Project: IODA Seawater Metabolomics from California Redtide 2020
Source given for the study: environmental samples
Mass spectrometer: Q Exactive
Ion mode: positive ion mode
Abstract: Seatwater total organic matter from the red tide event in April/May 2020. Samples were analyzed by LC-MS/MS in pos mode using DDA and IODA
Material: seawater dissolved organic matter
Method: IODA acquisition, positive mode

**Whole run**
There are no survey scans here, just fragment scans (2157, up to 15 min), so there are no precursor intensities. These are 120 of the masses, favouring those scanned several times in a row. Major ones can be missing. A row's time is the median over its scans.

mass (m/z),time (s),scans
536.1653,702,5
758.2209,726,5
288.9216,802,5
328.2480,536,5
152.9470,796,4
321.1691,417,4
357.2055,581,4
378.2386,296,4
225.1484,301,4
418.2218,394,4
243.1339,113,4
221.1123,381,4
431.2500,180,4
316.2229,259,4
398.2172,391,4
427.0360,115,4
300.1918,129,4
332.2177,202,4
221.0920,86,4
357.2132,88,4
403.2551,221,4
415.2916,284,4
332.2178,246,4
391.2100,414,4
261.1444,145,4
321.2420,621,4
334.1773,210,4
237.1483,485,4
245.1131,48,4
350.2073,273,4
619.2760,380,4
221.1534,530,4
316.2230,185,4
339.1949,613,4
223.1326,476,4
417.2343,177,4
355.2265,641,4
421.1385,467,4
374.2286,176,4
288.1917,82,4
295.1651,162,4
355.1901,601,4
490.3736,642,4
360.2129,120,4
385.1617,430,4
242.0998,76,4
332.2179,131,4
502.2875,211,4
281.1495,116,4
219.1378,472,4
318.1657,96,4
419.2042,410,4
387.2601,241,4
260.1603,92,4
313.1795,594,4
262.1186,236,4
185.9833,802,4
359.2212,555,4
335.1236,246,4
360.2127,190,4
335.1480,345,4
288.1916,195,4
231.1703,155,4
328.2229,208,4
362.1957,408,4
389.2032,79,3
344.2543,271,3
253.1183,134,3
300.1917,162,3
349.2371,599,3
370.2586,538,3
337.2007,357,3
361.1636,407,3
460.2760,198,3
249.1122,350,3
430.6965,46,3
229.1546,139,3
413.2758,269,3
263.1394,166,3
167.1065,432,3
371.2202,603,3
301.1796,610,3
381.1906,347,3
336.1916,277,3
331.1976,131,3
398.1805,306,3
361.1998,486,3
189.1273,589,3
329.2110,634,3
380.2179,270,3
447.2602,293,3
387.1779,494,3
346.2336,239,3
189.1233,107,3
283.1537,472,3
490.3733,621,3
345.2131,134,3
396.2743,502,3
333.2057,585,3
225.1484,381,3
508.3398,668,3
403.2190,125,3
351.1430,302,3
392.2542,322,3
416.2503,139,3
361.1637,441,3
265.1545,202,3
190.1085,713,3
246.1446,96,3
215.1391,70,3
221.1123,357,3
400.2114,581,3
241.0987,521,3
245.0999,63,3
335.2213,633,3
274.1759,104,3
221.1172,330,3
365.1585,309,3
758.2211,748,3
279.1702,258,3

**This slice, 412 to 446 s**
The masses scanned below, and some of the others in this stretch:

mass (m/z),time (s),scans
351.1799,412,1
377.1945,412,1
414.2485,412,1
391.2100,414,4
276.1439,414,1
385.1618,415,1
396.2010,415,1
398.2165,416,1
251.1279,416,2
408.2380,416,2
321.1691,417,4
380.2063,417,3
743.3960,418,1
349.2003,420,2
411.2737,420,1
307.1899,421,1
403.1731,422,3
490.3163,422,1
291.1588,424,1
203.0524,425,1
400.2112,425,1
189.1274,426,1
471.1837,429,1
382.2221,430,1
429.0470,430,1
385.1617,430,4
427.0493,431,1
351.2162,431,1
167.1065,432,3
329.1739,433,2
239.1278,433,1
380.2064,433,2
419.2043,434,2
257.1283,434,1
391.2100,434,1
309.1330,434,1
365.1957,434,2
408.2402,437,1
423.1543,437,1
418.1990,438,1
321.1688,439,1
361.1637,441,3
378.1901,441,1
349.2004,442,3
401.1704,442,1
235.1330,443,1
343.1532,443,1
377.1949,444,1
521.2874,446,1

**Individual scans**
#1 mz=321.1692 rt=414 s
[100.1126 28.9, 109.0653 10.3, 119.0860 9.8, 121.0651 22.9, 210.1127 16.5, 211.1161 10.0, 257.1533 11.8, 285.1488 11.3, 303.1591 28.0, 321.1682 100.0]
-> Ion formula C18H25O5+; adduct and structure open. This scan alone may not settle the call. Confidence 0.97.

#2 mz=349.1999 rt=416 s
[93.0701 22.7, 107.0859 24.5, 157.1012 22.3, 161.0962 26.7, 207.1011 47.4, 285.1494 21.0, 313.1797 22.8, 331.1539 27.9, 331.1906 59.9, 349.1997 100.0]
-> Best ion formula, uncertain: C20H29O5+. Confidence 0.84.

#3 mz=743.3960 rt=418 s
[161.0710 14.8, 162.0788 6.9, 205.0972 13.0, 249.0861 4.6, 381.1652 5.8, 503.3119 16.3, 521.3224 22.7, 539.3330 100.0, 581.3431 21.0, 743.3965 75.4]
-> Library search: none. Ranked ion formulas (unconfirmed): C36H59N2O14+, score 0.30. Precursor loses C6H10O5 to 581.3431.

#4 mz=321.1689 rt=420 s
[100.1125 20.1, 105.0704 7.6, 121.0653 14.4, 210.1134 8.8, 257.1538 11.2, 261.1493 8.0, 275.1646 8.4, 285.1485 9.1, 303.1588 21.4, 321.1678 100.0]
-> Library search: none. No formula scored well. Precursor loses H2O to 303.1588, 2 H2O to 285.1485, CH2O2 to 275.1646, CH2O2 + H2O to 257.1538. Small ions: 121.0653 C8H9O+, 105.0704 C8H9+, 100.1125 C6H14N+.

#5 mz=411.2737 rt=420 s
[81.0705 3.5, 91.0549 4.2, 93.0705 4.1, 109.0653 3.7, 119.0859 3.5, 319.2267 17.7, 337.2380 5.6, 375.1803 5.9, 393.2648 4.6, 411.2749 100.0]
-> Tentatively the lipid MG 20:4;O2 (C23H38O6, [M+H]+). Confidence 0.50.

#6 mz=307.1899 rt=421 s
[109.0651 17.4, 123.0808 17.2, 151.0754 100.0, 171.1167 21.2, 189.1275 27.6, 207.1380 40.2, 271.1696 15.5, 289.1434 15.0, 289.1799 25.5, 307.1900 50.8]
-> Ion formula C18H27O4+; adduct and structure open. Confidence 1.00.

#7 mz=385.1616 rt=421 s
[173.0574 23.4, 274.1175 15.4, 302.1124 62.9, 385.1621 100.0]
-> Best ion formula, uncertain: C20H26NaO6+. Confidence 0.73.

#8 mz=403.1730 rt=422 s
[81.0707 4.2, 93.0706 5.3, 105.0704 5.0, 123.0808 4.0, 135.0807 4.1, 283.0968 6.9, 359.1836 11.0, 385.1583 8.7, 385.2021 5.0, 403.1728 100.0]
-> Best ion formula, uncertain: C20H28NaO7+. Confidence 0.60.

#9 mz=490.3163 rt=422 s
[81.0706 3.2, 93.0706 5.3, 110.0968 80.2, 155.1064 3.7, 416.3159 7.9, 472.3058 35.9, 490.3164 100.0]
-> Ion formula C28H44NO6+; adduct and structure open. Confidence 1.00.

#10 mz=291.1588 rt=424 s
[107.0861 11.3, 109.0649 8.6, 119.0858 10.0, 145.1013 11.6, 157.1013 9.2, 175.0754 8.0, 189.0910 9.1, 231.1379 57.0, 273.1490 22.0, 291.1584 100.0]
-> Ion formula C17H23O4+; adduct and structure open. Confidence 1.00.

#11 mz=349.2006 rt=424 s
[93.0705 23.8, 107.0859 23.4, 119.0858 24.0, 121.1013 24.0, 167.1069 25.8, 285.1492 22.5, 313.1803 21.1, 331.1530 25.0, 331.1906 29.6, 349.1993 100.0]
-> Ion C20H29O5+, likely [M+H]+ of C20H28O5; structure open. Confidence 0.84.

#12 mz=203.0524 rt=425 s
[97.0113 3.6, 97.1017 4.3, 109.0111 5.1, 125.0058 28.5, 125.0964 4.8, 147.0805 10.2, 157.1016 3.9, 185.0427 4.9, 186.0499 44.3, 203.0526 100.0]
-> [M+H]+ of C12H10OS; a weak lead is Diphenylsulfoxide, [O-][S+](c1ccccc1)c1ccccc1 or something close to it. Confidence 0.56.
Candidates for C12H10OS [M+H]+, with the chance of each:
Diphenylsulfoxide, [O-][S+](c1ccccc1)c1ccccc1, p=40%
C=[S+]([O-])(C1=C=CC=C1)c1ccccc1 (in silico), p=3%
not listed, p=57%

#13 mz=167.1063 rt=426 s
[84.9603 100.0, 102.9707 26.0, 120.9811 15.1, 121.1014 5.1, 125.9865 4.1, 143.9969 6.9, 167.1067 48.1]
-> Best ion formula, uncertain: C10H15O2+. Some main peaks are unassigned, so the spectrum may be mixed.

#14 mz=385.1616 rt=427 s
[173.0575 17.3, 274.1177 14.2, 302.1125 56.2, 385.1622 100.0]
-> Best ion formula, uncertain: C20H26NaO6+. Confidence 0.73.

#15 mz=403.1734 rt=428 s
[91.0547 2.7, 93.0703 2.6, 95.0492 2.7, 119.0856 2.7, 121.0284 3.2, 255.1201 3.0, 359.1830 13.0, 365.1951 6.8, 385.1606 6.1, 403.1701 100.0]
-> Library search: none. No formula scored well. Small ions: 119.0856 C9H11+, 95.0492 C6H7O+, 93.0703 C7H9+, 91.0547 C7H7+. Often a marker: 91.0547 (benzyl or tropylium); isomers are possible.

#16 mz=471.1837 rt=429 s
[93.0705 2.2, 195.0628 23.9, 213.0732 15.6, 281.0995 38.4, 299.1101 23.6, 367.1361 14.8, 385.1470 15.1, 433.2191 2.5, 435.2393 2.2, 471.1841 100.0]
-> [M+Na]+ of C20H32O11, probably CC(O)CC(=O)OC(C)CC(=O)OC(C)CC(=O)OC(C)CC(=O)OC(C)CC(=O)O. Confidence 0.76.
Candidates for C20H32O11 [M+Na]+, with the chance of each:
CC(O)CC(=O)OC(C)CC(=O)OC(C)CC(=O)OC(C)CC(=O)OC(C)CC(=O)O, p=76%
not listed, p=24%

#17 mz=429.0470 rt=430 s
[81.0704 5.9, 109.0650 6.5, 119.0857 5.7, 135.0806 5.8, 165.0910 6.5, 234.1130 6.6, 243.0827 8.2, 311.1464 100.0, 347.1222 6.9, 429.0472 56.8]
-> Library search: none. No formula scored well. Small ions: 135.0806 C9H11O+, 119.0857 C9H11+, 109.0650 C7H9O+, 81.0704 C6H9+.

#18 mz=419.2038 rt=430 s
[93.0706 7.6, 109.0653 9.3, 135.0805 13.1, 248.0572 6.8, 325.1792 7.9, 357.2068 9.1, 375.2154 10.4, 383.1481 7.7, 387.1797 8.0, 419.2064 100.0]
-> Ion C21H32NaO7+, likely [M+Na]+ of C21H32O7; structure open. Another ion of the same compound would help confirm this. Confidence 0.87.

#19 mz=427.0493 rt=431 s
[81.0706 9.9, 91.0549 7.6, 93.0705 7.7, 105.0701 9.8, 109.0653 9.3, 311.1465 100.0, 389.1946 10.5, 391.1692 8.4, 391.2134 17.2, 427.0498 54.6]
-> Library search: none. No formula scored well. Small ions: 109.0653 C7H9O+, 105.0701 C8H9+, 93.0705 C7H9+, 91.0549 C7H7+.

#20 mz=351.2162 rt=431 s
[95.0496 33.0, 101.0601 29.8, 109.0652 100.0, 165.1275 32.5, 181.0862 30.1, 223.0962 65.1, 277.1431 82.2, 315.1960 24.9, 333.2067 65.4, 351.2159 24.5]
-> Ion formula C20H31O5+; adduct and structure open. Confidence 1.00.

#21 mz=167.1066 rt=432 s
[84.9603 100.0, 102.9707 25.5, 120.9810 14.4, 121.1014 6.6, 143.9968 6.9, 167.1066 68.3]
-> Best ion formula, uncertain: C10H15O2+. Some main peaks are unassigned, so the spectrum may be mixed.

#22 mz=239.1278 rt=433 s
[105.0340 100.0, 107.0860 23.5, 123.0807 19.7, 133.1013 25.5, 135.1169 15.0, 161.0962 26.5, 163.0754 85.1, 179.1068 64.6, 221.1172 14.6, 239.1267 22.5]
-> Ion C13H19O4+, likely [M+H]+ of C13H18O4; structure open. Confidence 0.95.

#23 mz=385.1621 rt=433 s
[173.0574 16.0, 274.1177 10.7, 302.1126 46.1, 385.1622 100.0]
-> Best ion formula, uncertain: C20H26NaO6+. Confidence 0.73.

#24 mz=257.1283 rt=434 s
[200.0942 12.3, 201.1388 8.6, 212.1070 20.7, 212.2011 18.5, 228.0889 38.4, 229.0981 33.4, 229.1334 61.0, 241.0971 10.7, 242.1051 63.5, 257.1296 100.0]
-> Ion formula C15H17N2O2+; adduct and structure open. Confidence 1.00.

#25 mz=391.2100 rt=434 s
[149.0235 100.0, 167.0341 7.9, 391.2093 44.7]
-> Best ion formula, uncertain: C22H31O6+. This scan alone may not settle the call. Confidence 0.62.

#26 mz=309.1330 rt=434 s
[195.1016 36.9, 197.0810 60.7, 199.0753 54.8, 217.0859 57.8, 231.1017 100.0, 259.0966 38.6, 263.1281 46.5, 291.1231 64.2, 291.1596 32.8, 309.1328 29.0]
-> Ion C16H21O6+, likely [M+H]+ of C16H20O6; structure open. Confidence 0.95.

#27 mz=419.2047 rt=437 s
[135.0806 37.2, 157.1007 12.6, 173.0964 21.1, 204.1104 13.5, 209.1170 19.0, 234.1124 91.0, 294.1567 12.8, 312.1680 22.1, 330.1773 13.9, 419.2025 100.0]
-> Best ion formula, uncertain: C21H32NaO7+. Another ion of the same compound would help confirm this.

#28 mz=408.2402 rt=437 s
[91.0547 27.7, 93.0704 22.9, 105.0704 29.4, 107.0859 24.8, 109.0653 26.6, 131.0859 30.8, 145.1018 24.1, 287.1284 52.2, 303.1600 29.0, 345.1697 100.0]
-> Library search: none. No formula scored well. Small ions: 131.0859 C10H11+, 109.0653 C7H9O+, 107.0859 C8H11+, 105.0704 C8H9+, 91.0547 C7H7+. Often a marker: 91.0547 (benzyl or tropylium); isomers are possible.

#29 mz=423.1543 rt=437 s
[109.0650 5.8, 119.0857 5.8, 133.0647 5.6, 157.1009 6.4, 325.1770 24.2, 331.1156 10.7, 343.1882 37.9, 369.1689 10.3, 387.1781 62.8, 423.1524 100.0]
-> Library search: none. Ranked ion formulas (unconfirmed): C20H29ClNaO6+, score 0.09. Precursor loses HCl to 387.1781, HPO3 to 343.1882, H3PO4 to 325.1770. Small ions: 157.1009 C12H13+, 119.0857 C9H11+, 109.0650 C7H9O+.

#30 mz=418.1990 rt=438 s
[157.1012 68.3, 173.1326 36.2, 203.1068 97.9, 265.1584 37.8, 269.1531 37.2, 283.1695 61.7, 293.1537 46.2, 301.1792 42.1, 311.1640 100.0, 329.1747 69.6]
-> Ion formula C20H33ClNO6+; adduct and structure open. Another ion of the same compound would help confirm this. Confidence 0.93.

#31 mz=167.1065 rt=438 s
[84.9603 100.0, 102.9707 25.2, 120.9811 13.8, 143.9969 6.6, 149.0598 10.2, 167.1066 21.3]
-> Best ion formula, uncertain: C10H15O2+. Some main peaks are unassigned, so the spectrum may be mixed.

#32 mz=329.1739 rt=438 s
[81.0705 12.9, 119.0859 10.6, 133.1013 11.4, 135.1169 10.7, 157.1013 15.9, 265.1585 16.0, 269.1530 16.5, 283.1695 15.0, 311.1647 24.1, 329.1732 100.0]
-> Ion formula C20H25O4+; adduct and structure open. Confidence 1.00.

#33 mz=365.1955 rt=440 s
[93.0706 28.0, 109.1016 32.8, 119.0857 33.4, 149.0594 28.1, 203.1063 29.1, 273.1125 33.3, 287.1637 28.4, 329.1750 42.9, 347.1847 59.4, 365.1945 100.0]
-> Ion formula C20H29O6+; adduct and structure open. Confidence 1.00.

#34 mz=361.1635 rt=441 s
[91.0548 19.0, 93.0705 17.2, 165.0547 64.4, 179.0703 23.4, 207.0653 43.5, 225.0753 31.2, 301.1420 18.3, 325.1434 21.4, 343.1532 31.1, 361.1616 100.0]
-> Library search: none. Ranked ion formulas (unconfirmed): C20H25O6+, score 0.90. The first would be C20H24O6 as [M+H]+. Precursor loses H2O to 343.1532, 2 H2O to 325.1434, C2H4O2 to 301.1420. Small ions: 93.0705 C7H9+, 91.0548 C7H7+. Often a marker: 91.0548 (benzyl or tropylium); isomers are possible.

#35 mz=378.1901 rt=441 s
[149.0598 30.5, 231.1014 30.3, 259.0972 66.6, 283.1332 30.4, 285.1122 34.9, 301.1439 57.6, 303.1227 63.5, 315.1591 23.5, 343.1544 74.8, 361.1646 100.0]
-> Ion C20H28NO6+, likely [M+NH4]+ of C20H24O6; structure open. Confidence 0.99.

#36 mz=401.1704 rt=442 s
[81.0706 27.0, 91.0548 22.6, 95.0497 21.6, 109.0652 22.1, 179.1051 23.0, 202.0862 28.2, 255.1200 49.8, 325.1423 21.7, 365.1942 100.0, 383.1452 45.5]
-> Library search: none. No formula scored well. Precursor loses HCl to 365.1942. Small ions: 109.0652 C7H9O+, 95.0497 C6H7O+, 91.0548 C7H7+. Often a marker: 91.0548 (benzyl or tropylium); isomers are possible.

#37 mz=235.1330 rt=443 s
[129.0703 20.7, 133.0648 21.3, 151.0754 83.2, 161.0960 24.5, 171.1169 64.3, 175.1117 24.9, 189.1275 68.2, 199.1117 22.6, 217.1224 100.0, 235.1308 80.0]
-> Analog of parthenolide (C=C1C(=O)OC2C1CCC(C)=CCCC1(C)OC21); mass difference -14.0157, -CH2. That gives C14H18O3 ([M+H]+). Most simply one CH2 fewer (demethylated form or lower homolog), position undetermined. The link is tentative.

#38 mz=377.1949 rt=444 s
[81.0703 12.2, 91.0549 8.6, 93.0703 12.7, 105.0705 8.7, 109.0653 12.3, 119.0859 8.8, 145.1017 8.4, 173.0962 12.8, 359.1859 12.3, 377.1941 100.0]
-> Ion C21H29O6+, likely [M+H]+ of C21H28O6; structure open. Confidence 0.79.

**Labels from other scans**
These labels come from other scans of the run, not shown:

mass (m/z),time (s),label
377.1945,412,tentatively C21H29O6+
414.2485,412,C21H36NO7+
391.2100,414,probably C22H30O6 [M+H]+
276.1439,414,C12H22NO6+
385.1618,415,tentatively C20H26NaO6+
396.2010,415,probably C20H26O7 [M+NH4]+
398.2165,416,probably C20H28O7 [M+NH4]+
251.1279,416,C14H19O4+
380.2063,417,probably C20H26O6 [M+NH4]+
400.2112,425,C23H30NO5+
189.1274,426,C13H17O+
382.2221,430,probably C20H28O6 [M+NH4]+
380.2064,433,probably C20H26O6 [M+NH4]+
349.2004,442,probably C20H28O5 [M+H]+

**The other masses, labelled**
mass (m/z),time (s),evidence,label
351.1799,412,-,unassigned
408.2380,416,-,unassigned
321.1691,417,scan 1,probably C18H25O5+
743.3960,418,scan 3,unassigned
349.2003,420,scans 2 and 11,probably C20H28O5 [M+H]+
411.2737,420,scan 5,"tentatively MG 20:4;O2, C23H38O6 [M+H]+"
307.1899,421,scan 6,C18H27O4+
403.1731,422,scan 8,tentatively C20H28NaO7+
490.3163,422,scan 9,C28H44NO6+
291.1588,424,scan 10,C17H23O4+
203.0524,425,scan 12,"tentatively Diphenylsulfoxide or an isomer, C12H10OS [M+H]+, usually a lab contaminant"
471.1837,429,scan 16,"likely CC(O)CC(=O)OC(C)CC(=O)OC(C)CC(=O)OC(C)CC(=O)OC(C)CC(=O)O, C20H32O11 [M+Na]+"
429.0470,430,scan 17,unassigned
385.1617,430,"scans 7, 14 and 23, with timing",probably [M+Na]+ of the molecule that gives 380.2064 (C20H26O6)
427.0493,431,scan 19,unassigned
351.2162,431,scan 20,C20H31O5+
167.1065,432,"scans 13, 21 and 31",tentatively C10H15O2+ (the spectrum may be mixed)
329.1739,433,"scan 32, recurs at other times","C20H25O4+ (perhaps background, or a peak's tail)"
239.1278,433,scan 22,probably C13H18O4 [M+H]+
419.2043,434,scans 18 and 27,probably C21H32O7 [M+Na]+
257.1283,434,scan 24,C15H17N2O2+
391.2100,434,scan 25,tentatively C22H31O6+
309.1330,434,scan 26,probably C16H20O6 [M+H]+
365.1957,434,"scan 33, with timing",probably [M+H]+ of the molecule that gives 382.2221 (C20H28O6)
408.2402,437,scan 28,unassigned
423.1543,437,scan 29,unassigned
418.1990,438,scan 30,probably C20H33ClNO6+
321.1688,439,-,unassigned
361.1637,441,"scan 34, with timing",probably [M+H]+ of the molecule that gives 378.1901 (C20H24O6)
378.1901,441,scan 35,probably C20H24O6 [M+NH4]+
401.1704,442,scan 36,unassigned
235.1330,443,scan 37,probably C14H18O3 [M+H]+
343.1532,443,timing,probably [M+H-H2O]+ of the molecule that gives 378.1901 (C20H24O6)
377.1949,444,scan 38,probably C21H28O6 [M+H]+
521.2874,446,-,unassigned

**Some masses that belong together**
- At 430 s, 2 masses probably come from one molecule, C20H28O6: 382.2221 [M+NH4]+ and 365.1957 [M+H]+.
- At 433 s, 2 masses probably come from one molecule, C20H26O6: 380.2064 [M+NH4]+ and 385.1617 [M+Na]+.
- At 441 s, 3 masses probably come from one molecule, C20H24O6: 378.1901 [M+NH4]+, 361.1637 [M+H]+ and 343.1532 [M+H-H2O]+.